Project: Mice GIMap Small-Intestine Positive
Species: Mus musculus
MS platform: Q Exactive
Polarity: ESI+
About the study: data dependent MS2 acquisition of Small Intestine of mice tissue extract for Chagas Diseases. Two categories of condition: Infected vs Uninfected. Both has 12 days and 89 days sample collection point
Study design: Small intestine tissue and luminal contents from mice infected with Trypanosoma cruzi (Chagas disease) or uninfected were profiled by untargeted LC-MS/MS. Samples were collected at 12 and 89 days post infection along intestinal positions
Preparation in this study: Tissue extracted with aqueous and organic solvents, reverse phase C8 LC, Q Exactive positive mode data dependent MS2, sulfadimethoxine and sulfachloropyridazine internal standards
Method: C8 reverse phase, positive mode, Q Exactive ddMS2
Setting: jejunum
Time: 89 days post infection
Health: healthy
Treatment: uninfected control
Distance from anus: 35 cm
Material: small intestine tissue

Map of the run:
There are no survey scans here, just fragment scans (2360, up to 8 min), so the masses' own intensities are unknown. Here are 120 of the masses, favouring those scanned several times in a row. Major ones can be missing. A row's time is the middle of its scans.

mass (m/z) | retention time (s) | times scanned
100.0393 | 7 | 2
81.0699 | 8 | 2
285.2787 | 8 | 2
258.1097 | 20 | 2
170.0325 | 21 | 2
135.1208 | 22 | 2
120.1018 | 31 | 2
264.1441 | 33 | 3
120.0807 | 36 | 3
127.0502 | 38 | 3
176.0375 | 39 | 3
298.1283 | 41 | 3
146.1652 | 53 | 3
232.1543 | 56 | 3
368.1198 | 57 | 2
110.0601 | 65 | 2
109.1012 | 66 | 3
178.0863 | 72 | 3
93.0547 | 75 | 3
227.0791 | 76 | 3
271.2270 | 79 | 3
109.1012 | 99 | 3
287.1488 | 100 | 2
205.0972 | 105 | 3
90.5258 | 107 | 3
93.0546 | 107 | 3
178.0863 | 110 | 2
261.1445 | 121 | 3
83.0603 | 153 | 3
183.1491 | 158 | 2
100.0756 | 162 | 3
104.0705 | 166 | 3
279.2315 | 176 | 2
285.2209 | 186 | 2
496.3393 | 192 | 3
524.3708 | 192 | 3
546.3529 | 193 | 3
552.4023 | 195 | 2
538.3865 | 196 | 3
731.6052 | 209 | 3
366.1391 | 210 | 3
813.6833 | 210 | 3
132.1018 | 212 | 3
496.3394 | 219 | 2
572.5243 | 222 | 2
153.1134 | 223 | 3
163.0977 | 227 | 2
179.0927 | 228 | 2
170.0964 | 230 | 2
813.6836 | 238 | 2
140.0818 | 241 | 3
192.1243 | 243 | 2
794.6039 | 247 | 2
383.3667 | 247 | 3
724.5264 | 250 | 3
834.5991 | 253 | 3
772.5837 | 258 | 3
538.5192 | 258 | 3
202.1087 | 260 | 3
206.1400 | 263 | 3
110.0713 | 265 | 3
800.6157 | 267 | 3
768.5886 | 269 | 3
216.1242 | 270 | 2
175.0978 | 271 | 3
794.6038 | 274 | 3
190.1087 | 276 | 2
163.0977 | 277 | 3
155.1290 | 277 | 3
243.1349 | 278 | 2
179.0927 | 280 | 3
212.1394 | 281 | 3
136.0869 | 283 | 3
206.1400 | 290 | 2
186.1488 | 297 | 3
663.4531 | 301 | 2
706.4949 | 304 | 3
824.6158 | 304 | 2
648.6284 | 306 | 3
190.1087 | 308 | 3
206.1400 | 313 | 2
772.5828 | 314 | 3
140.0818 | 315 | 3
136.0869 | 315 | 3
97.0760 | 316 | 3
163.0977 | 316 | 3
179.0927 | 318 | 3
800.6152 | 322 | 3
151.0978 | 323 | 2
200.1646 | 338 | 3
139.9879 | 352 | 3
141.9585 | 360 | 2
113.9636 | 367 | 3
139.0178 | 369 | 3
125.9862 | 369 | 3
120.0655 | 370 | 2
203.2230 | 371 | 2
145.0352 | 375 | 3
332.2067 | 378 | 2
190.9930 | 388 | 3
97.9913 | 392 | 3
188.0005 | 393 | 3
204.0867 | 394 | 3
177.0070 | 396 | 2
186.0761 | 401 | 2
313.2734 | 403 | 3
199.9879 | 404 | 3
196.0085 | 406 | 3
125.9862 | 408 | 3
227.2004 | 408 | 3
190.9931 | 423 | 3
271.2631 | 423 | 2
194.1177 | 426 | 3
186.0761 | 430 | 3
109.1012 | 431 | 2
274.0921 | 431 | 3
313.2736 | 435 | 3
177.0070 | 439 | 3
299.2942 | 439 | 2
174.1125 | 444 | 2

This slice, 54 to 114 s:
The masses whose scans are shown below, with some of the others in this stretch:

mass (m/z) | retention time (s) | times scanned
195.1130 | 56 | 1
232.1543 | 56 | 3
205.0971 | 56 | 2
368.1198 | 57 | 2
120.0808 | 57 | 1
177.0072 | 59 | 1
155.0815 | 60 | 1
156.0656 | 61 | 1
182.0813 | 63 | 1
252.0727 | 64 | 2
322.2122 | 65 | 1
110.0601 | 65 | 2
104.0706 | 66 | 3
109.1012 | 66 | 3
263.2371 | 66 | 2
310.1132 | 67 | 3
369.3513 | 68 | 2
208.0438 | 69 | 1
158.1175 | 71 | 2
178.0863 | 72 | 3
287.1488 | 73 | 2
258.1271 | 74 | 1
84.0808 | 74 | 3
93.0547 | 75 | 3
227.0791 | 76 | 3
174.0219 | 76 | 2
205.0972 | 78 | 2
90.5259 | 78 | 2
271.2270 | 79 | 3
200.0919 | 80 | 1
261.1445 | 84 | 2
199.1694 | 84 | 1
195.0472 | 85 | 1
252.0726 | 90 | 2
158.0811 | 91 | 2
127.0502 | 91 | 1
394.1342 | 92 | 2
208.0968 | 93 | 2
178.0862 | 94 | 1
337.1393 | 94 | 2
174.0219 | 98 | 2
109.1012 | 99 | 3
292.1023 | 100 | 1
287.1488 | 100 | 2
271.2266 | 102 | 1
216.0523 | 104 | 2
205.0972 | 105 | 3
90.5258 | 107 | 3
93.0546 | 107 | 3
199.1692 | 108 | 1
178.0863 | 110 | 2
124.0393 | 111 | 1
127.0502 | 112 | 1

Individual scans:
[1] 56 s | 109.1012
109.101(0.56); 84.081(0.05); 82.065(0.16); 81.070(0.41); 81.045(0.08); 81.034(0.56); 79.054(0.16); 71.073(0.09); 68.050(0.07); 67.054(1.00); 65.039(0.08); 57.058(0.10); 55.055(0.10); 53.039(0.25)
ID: Composition C8H13+; not identified further. (p = 1.00).
Annotated peaks: 109.101 C8H13+ precursor; 81.070 C6H9+ loss of C2H4; 79.054 C6H7+ loss of C2H6; 67.054 C5H7+ loss of C3H6; 65.039 C5H5+ loss of C3H8; 55.055 C4H7+ loss of C4H6; 53.039 C4H5+ loss of C4H8

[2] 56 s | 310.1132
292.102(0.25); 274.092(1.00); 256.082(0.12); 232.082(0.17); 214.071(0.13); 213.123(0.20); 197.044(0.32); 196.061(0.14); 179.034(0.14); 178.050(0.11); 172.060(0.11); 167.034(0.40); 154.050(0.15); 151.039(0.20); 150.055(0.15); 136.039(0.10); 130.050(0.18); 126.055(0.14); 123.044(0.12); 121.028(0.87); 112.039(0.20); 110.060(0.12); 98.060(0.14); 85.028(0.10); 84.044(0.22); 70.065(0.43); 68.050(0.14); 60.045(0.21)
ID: N-acetylneuraminate, C11H19NO9, [M+H]+, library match (level 2). SMILES CC(=O)NC1C(O)CC(O)(C(=O)O)OC1C(O)C(O)CO Ambiguous: Aceneuramic acid (CC(=O)NC(C(O)CC(=O)C(=O)O)C(O)C(O)C(O)CO) fits too. (Organic oxygen compounds / Organooxygen compounds).
Annotated peaks: 292.102 C11H18NO8+ loss of H2O; 274.092 C11H16NO7+ loss of 2 H2O; 256.082 C11H14NO6+ loss of 3 H2O; 232.082 C9H14NO6+ loss of C2H6O3; 214.071 C9H12NO5+; 197.044 C9H9O5+; 196.061 C9H10NO4+; 179.034 C9H7O4+; 178.050 C9H8NO3+; 172.060 C7H10NO4+; 167.034 C8H7O4+; 154.050 C7H8NO3+; 151.039 C8H7O3+; 150.055 C8H8NO2+; 136.039 C7H6NO2+; 130.050 C5H8NO3+; 126.055 C6H8NO2+; 123.044 C7H7O2+; 121.028 C7H5O2+; 112.039 C5H6NO2+; 110.060 C6H8NO+; 85.028 C4H5O2+; 84.044 C4H6NO+; 68.050 C4H6N+; 60.045 C2H6NO+

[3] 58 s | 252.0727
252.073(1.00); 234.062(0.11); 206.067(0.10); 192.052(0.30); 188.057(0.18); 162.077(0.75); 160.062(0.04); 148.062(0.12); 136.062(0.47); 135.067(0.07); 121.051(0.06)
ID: Composition C9H10N5O4+; not identified further. (p = 1.00). Likely class: Carboxylic acids and derivatives.
Annotated peaks: 252.073 C9H10N5O4+ precursor; 234.062 C9H8N5O3+ loss of H2O; 206.067 C8H8N5O2+ loss of CH2O2; 192.052 C7H6N5O2+ loss of C2H4O2; 188.057 C8H6N5O+ loss of CH2O2 + H2O; 162.077 C7H8N5+ loss of C2H2O4; 160.062 C7H6N5+ loss of C2H4O4; 148.062 C6H6N5+; 136.062 C5H6N5+; 135.067 C6H7N4+; 121.051 C5H5N4+

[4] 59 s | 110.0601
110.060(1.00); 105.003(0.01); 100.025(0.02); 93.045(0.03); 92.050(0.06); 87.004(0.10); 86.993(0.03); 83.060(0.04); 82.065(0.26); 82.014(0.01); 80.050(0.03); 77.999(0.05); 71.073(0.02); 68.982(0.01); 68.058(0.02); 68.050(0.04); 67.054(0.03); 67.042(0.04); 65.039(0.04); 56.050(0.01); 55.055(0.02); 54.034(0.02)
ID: Composition C6H8NO+; not identified further. (p = 1.00).
Annotated peaks: 110.060 C6H8NO+ precursor; 92.050 C6H6N+ loss of H2O; 82.065 C5H8N+ loss of CO; 80.050 C5H6N+ loss of CH2O; 68.050 C4H6N+ loss of C2H2O; 67.054 C5H7+ loss of HNCO; 65.039 C5H5+ loss of CH3NO; 56.050 C3H6N+ loss of C3H2O; 55.055 C4H7+ loss of C2HNO; 54.034 C3H4N+ loss of C3H4O

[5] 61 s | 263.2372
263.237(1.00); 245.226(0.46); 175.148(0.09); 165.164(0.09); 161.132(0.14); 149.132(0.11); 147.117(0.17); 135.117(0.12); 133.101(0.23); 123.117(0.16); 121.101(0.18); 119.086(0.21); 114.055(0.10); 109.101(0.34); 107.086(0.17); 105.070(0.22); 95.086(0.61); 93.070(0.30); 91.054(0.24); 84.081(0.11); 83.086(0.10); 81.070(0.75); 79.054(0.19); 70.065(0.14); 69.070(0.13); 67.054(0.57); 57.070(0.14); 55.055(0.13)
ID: Formula only (level 4): ion C18H31O+; adduct uncertain.
Annotated peaks: 263.237 C18H31O+ precursor; 245.226 C18H29+ loss of H2O; 175.148 C13H19+ loss of C5H12O; 165.164 C12H21+ loss of C6H10O; 161.132 C12H17+; 149.132 C11H17+; 147.117 C11H15+; 135.117 C10H15+; 133.101 C10H13+; 123.117 C9H15+; 121.101 C9H13+; 119.086 C9H11+; 109.101 C8H13+; 107.086 C8H11+; 105.070 C8H9+; 95.086 C7H11+; 93.070 C7H9+; 91.054 C7H7+; 83.086 C6H11+; 81.070 C6H9+; 79.054 C6H7+; 69.070 C5H9+; 67.054 C5H7+; 57.070 C4H9+; 55.055 C4H7+

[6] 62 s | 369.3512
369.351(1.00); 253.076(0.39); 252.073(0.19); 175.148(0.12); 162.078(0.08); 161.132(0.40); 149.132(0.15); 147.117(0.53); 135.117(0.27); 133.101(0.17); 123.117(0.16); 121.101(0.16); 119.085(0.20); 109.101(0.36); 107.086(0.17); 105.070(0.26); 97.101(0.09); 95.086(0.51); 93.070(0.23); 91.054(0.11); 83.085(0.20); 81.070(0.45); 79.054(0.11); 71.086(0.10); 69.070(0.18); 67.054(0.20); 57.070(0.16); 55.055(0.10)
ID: Composition C27H45+; not identified further. (p = 1.00). Likely class: Steroids and steroid derivatives.
Annotated peaks: 369.351 C27H45+ precursor; 175.148 C13H19+; 161.132 C12H17+; 149.132 C11H17+; 147.117 C11H15+; 135.117 C10H15+; 133.101 C10H13+; 123.117 C9H15+; 121.101 C9H13+; 119.085 C9H11+; 109.101 C8H13+; 107.086 C8H11+; 105.070 C8H9+; 97.101 C7H13+; 95.086 C7H11+; 93.070 C7H9+; 91.054 C7H7+; 83.085 C6H11+; 81.070 C6H9+; 79.054 C6H7+; 71.086 C5H11+; 69.070 C5H9+; 67.054 C5H7+; 57.070 C4H9+; 55.055 C4H7+

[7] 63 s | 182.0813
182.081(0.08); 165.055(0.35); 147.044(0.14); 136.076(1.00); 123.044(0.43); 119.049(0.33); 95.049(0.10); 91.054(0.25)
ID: Composition C9H12NO3+; not identified further. (p = 1.00). Likely class: Carboxylic acids and derivatives.
Annotated peaks: 182.081 C9H12NO3+ precursor; 165.055 C9H9O3+ loss of NH3; 147.044 C9H7O2+ loss of H2O + NH3; 136.076 C8H10NO+ loss of CH2O2; 123.044 C7H7O2+ loss of C2H5NO; 119.049 C8H7O+ loss of CH5NO2; 95.049 C6H7O+ loss of C3H5NO2; 91.054 C7H7+ loss of C2H5NO3

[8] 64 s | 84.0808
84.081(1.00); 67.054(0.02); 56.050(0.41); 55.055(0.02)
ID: Composition C5H10N+; not identified further. (p = 1.00).
Annotated peaks: 84.081 C5H10N+ precursor; 67.054 C5H7+ loss of NH3; 56.050 C3H6N+ loss of C2H4; 55.055 C4H7+ loss of CH3N

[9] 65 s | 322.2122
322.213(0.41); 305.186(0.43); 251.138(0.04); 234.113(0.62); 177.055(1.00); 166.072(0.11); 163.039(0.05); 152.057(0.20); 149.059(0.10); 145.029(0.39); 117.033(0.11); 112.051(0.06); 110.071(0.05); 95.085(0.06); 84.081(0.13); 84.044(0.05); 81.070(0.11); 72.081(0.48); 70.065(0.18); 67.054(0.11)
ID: C17H28N3O3+; most likely C17H27N3O3 as [M+H]+. No structure assigned. (p = 0.95).
Annotated peaks: 322.213 C17H28N3O3+ precursor; 305.186 C17H25N2O3+ loss of NH3; 251.138 C13H19N2O3+ loss of C4H9N; 234.113 C13H16NO3+ loss of C4H12N2; 177.055 C10H9O3+; 163.039 C9H7O3+; 149.059 C9H9O2+; 145.029 C9H5O2+; 117.033 C8H5O+; 112.051 C4H6N3O+; 110.071 C5H8N3+; 95.085 C7H11+; 84.081 C5H10N+; 84.044 C4H6NO+; 81.070 C6H9+; 72.081 C4H10N+; 70.065 C4H8N+; 67.054 C5H7+
Structure candidates for C17H27N3O3 [M+H]+, most likely first: COc1cc(C=CC(=O)NCCCNCCCCN)ccc1O (in silico): 0.18; COc1cc(C=CC(=O)NCCCCNCCCN)ccc1O: 0.16; none of these: 0.66

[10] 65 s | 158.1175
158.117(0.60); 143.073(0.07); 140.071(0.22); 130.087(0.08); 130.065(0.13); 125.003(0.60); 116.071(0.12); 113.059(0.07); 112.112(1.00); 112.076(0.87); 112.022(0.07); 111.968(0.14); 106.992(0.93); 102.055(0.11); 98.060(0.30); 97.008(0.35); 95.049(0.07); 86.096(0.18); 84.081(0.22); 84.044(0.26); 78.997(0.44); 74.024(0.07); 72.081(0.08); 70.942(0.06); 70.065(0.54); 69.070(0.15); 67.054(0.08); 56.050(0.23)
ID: Composition C8H16NO2+; not identified further. (p = 0.96).
Annotated peaks: 158.117 C8H16NO2+ precursor; 130.087 C6H12NO2+ loss of C2H4; 116.071 C5H10NO2+ loss of C3H6; 113.059 C6H9O2+ loss of C2H7N; 112.112 C7H14N+ loss of CH2O2; 112.076 C6H10NO+ loss of C2H6O; 102.055 C4H8NO2+ loss of C4H8; 98.060 C5H8NO+ loss of C3H8O; 95.049 C6H7O+; 86.096 C5H12N+ loss of C3H4O2; 84.081 C5H10N+ loss of C3H6O2; 84.044 C4H6NO+ loss of C4H10O; 74.024 C2H4NO2+ loss of C6H12; 72.081 C4H10N+ loss of C4H6O2; 70.065 C4H8N+ loss of C4H8O2; 69.070 C5H9+ loss of C3H7NO2; 67.054 C5H7+ loss of C3H9NO2; 56.050 C3H6N+

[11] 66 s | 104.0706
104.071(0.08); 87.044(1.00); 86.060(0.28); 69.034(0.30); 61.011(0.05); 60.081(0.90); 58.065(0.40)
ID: Composition C4H10NO2+; not identified further. (p = 1.00).
Annotated peaks: 104.071 C4H10NO2+ precursor; 87.044 C4H7O2+ loss of NH3; 86.060 C4H8NO+ loss of H2O; 69.034 C4H5O+ loss of H2O + NH3; 60.081 C3H10N+ loss of CO2; 58.065 C3H8N+ loss of CH2O2

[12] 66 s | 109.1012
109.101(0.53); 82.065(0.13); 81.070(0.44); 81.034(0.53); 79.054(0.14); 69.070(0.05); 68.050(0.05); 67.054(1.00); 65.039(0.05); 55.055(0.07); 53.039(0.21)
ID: Composition C8H13+; not identified further. (p = 1.00).
Annotated peaks: 109.101 C8H13+ precursor; 81.070 C6H9+ loss of C2H4; 79.054 C6H7+ loss of C2H6; 69.070 C5H9+ loss of C3H4; 67.054 C5H7+ loss of C3H6; 65.039 C5H5+ loss of C3H8; 55.055 C4H7+ loss of C4H6; 53.039 C4H5+ loss of C4H8

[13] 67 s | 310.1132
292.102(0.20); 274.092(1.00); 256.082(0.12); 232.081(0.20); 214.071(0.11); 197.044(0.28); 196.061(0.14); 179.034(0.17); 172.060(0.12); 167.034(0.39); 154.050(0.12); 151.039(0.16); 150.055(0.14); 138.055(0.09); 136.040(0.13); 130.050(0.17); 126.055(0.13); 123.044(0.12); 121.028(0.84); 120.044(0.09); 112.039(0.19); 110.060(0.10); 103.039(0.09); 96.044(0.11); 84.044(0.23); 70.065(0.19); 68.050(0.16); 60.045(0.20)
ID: C11H19NO9, seen as [M+H]+. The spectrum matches N-acetylneuraminate, CC(=O)NC1C(O)CC(O)(C(=O)O)OC1C(O)C(O)CO (MSI level 2). Alternative with the same formula: Aceneuramic acid (CC(=O)NC(C(O)CC(=O)C(=O)O)C(O)C(O)C(O)CO).
Annotated peaks: 292.102 C11H18NO8+ loss of H2O; 274.092 C11H16NO7+ loss of 2 H2O; 256.082 C11H14NO6+ loss of 3 H2O; 232.081 C9H14NO6+ loss of C2H6O3; 214.071 C9H12NO5+; 197.044 C9H9O5+; 196.061 C9H10NO4+; 179.034 C9H7O4+; 172.060 C7H10NO4+; 167.034 C8H7O4+; 154.050 C7H8NO3+; 151.039 C8H7O3+; 150.055 C8H8NO2+; 138.055 C7H8NO2+; 136.040 C7H6NO2+; 130.050 C5H8NO3+; 126.055 C6H8NO2+; 123.044 C7H7O2+; 121.028 C7H5O2+; 120.044 C7H6NO+; 112.039 C5H6NO2+; 110.060 C6H8NO+; 103.039 C4H7O3+; 96.044 C5H6NO+; 84.044 C4H6NO+; 68.050 C4H6N+; 60.045 C2H6NO+

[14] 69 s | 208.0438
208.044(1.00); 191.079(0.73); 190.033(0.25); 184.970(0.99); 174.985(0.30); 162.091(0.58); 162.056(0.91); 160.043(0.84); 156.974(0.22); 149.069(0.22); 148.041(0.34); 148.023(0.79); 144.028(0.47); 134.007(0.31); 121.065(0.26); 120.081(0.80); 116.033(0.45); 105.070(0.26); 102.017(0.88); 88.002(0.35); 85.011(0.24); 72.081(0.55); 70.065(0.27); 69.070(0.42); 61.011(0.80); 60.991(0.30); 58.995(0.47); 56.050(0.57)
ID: Losses from the precursor: H2O to 190.033, C2H4O2 to 148.023, CH2O2 + H2O to 144.028. By mass alone: 121.065 C8H9O+, 120.081 C8H10N+, 105.070 C8H9+, 70.065 C4H8N+, 56.050 C3H6N+. No formula scored well. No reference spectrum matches.

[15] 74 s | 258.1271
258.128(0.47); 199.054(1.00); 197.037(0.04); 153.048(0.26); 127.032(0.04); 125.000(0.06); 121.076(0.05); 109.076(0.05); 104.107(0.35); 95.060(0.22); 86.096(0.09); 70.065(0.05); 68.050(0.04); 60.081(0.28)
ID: Losses from the precursor: C3H9N to 199.054. Candidate ion formulas, none certain: C11H20N3O2S+ 0.68. The first would be C11H19N3O2S as [M+H]+. Under C11H20N3O2S+: assigned product ions: 199.054 C8H11N2O2S+, 153.048 C7H9N2S+, 127.032 C5H7N2S+, 121.076 C7H9N2+, 109.076 C6H9N2+, 104.107 C5H14NO+, 95.060 C5H7N2+, 86.096 C5H12N+, 70.065 C4H8N+, 68.050 C4H6N+, 60.081 C3H10N+. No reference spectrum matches.

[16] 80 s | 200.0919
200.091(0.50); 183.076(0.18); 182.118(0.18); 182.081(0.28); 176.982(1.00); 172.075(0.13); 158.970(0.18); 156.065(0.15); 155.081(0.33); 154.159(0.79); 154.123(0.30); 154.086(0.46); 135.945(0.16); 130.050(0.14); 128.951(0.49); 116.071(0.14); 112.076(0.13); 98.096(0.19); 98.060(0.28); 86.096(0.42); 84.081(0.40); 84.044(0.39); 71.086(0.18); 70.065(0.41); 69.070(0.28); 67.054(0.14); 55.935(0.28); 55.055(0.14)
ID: Best ion formula, uncertain: C9H14NO4+. This scan alone may not settle the call. (p = 0.88).
Annotated peaks: 200.091 C9H14NO4+ precursor; 182.081 C9H12NO3+ loss of H2O; 156.065 C7H10NO3+ loss of C2H4O; 154.086 C8H12NO2+ loss of CH2O2; 130.050 C5H8NO3+ loss of C4H6O; 116.071 C5H10NO2+ loss of C4H4O2; 112.076 C6H10NO+ loss of C3H4O3; 98.096 C6H12N+; 98.060 C5H8NO+; 86.096 C5H12N+; 84.081 C5H10N+; 84.044 C4H6NO+; 71.086 C5H11+; 70.065 C4H8N+; 69.070 C5H9+; 67.054 C5H7+; 55.055 C4H7+

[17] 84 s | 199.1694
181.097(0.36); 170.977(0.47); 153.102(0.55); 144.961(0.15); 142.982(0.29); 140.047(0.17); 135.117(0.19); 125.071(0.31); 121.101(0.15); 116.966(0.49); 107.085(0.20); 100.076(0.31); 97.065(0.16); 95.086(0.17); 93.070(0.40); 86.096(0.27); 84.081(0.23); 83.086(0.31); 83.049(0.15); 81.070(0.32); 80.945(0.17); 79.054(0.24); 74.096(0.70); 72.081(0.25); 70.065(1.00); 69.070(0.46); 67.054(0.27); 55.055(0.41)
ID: By mass alone: 97.065 C6H9O+, 95.086 C7H11+, 83.086 C6H11+, 83.049 C5H7O+, 81.070 C6H9+, 69.070 C5H9+, 67.054 C5H7+, 55.055 C4H7+. No formula scored well. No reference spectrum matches.

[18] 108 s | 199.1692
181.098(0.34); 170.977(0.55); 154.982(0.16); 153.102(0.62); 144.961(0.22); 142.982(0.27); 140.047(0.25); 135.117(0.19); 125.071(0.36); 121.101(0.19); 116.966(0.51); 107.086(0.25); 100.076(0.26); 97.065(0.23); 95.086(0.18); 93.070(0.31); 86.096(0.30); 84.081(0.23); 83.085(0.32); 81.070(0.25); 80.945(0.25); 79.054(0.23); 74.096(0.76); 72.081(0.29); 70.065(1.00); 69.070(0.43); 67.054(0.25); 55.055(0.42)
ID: By mass alone: 97.065 C6H9O+, 95.086 C7H11+, 83.085 C6H11+, 81.070 C6H9+, 69.070 C5H9+, 67.054 C5H7+, 55.055 C4H7+. No formula scored well. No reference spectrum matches.

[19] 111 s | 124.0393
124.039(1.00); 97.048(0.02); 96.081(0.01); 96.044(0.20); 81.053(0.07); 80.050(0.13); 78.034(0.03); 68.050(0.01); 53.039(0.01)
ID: Tentatively nicotinic acid, O=C(O)c1cccnc1 or a related isomer (C6H5NO2, [M+H]+). (p = 0.68). Likely class: Pyridines and derivatives.
Annotated peaks: 124.039 C6H6NO2+ precursor; 96.044 C5H6NO+ loss of CO; 80.050 C5H6N+ loss of CO2; 78.034 C5H4N+ loss of CH2O2; 68.050 C4H6N+ loss of C2O2; 53.039 C4H5+ loss of C2HNO2
Structure candidates for C6H5NO2 [M+H]+, most likely first: nicotinic acid, O=C(O)c1cccnc1: 0.45; none of these: 0.55

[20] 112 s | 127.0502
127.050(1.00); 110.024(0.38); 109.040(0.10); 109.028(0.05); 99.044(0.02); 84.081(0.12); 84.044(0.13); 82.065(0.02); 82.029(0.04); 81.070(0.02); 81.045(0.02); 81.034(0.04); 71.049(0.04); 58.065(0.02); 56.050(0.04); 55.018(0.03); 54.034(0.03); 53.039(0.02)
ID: [M+H]+ of C5H6N2O2, probably Thymine, Cc1cnc(O)nc1O. (p = 0.72). Likely class: Diazines.
Annotated peaks: 127.050 C5H7N2O2+ precursor; 110.024 C5H4NO2+ loss of NH3; 109.040 C5H5N2O+ loss of H2O; 84.044 C4H6NO+ loss of HNCO; 82.029 C4H4NO+ loss of CH3NO; 81.045 C4H5N2+ loss of CH2O2; 71.049 C4H7O+ loss of CN2O; 56.050 C3H6N+ loss of C2HNO2; 55.018 C3H3O+ loss of C2H4N2O; 54.034 C3H4N+ loss of C2H3NO2; 53.039 C4H5+ loss of CH2N2O2
Structure candidates for C5H6N2O2 [M+H]+, most likely first: Thymine, Cc1cnc(O)nc1O: 0.72; none of these: 0.28

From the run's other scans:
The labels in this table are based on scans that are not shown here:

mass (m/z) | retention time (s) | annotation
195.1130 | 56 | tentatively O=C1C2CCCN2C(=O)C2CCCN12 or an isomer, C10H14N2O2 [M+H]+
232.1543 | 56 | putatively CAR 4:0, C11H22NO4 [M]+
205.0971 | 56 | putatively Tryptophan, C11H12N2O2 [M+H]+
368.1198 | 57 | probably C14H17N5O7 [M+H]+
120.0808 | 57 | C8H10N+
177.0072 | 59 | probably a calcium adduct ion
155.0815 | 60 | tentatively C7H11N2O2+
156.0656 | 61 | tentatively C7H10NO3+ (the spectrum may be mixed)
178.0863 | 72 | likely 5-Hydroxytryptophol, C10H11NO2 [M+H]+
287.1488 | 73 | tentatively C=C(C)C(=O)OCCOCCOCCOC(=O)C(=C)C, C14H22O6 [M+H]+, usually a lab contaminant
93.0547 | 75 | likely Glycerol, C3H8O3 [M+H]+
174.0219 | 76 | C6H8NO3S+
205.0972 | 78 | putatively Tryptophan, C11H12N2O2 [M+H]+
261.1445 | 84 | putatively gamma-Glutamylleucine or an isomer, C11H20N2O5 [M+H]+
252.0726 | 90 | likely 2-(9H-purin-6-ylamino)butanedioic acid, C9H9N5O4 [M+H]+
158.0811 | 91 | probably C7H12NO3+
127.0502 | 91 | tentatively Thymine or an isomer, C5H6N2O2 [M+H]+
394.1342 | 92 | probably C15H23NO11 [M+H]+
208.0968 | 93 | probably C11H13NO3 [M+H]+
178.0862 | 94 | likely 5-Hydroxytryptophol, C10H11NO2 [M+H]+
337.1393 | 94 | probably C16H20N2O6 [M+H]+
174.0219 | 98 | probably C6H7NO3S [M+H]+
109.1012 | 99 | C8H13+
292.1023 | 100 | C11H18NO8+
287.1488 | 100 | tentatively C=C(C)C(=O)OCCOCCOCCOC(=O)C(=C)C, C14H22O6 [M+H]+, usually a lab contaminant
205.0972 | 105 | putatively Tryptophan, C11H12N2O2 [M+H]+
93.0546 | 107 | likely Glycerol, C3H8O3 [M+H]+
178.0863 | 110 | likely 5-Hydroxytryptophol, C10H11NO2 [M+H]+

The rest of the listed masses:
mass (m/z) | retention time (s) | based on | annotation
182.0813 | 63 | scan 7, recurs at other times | C9H12NO3+ (perhaps background, or a peak's tail)
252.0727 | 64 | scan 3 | C9H10N5O4+
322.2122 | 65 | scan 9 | probably C17H27N3O3 [M+H]+
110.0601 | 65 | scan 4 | C6H8NO+
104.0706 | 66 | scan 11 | C4H10NO2+
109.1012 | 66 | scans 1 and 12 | C8H13+
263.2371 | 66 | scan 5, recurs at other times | C18H31O+ (perhaps background, or a peak's tail)
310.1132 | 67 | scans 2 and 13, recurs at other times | putatively N-acetylneuraminate or an isomer, C11H19NO9 [M+H]+ (perhaps background, or a peak's tail)
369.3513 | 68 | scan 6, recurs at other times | C27H45+ (perhaps background, or a peak's tail)
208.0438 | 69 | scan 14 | unlabelled
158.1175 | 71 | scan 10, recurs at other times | C8H16NO2+ (perhaps background, or a peak's tail)
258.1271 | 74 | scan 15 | unlabelled
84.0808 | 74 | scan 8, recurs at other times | C5H10N+ (perhaps background, or a peak's tail)
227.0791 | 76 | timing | probably [M+Na]+ of the molecule that gives 205.0972 (putatively Tryptophan)
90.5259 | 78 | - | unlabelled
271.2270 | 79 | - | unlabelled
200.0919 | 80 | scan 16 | tentatively C9H14NO4+
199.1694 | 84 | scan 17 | unlabelled
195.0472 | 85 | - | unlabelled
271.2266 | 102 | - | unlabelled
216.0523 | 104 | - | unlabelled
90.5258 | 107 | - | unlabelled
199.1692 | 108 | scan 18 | unlabelled
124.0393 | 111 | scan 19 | tentatively nicotinic acid or an isomer, C6H5NO2 [M+H]+
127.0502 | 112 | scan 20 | likely Thymine, C5H6N2O2 [M+H]+

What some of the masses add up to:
- At 78 s, 2 masses probably come from one molecule, putatively Tryptophan (C11H12N2O2): 205.0972 [M+H]+ and 227.0791 [M+Na]+.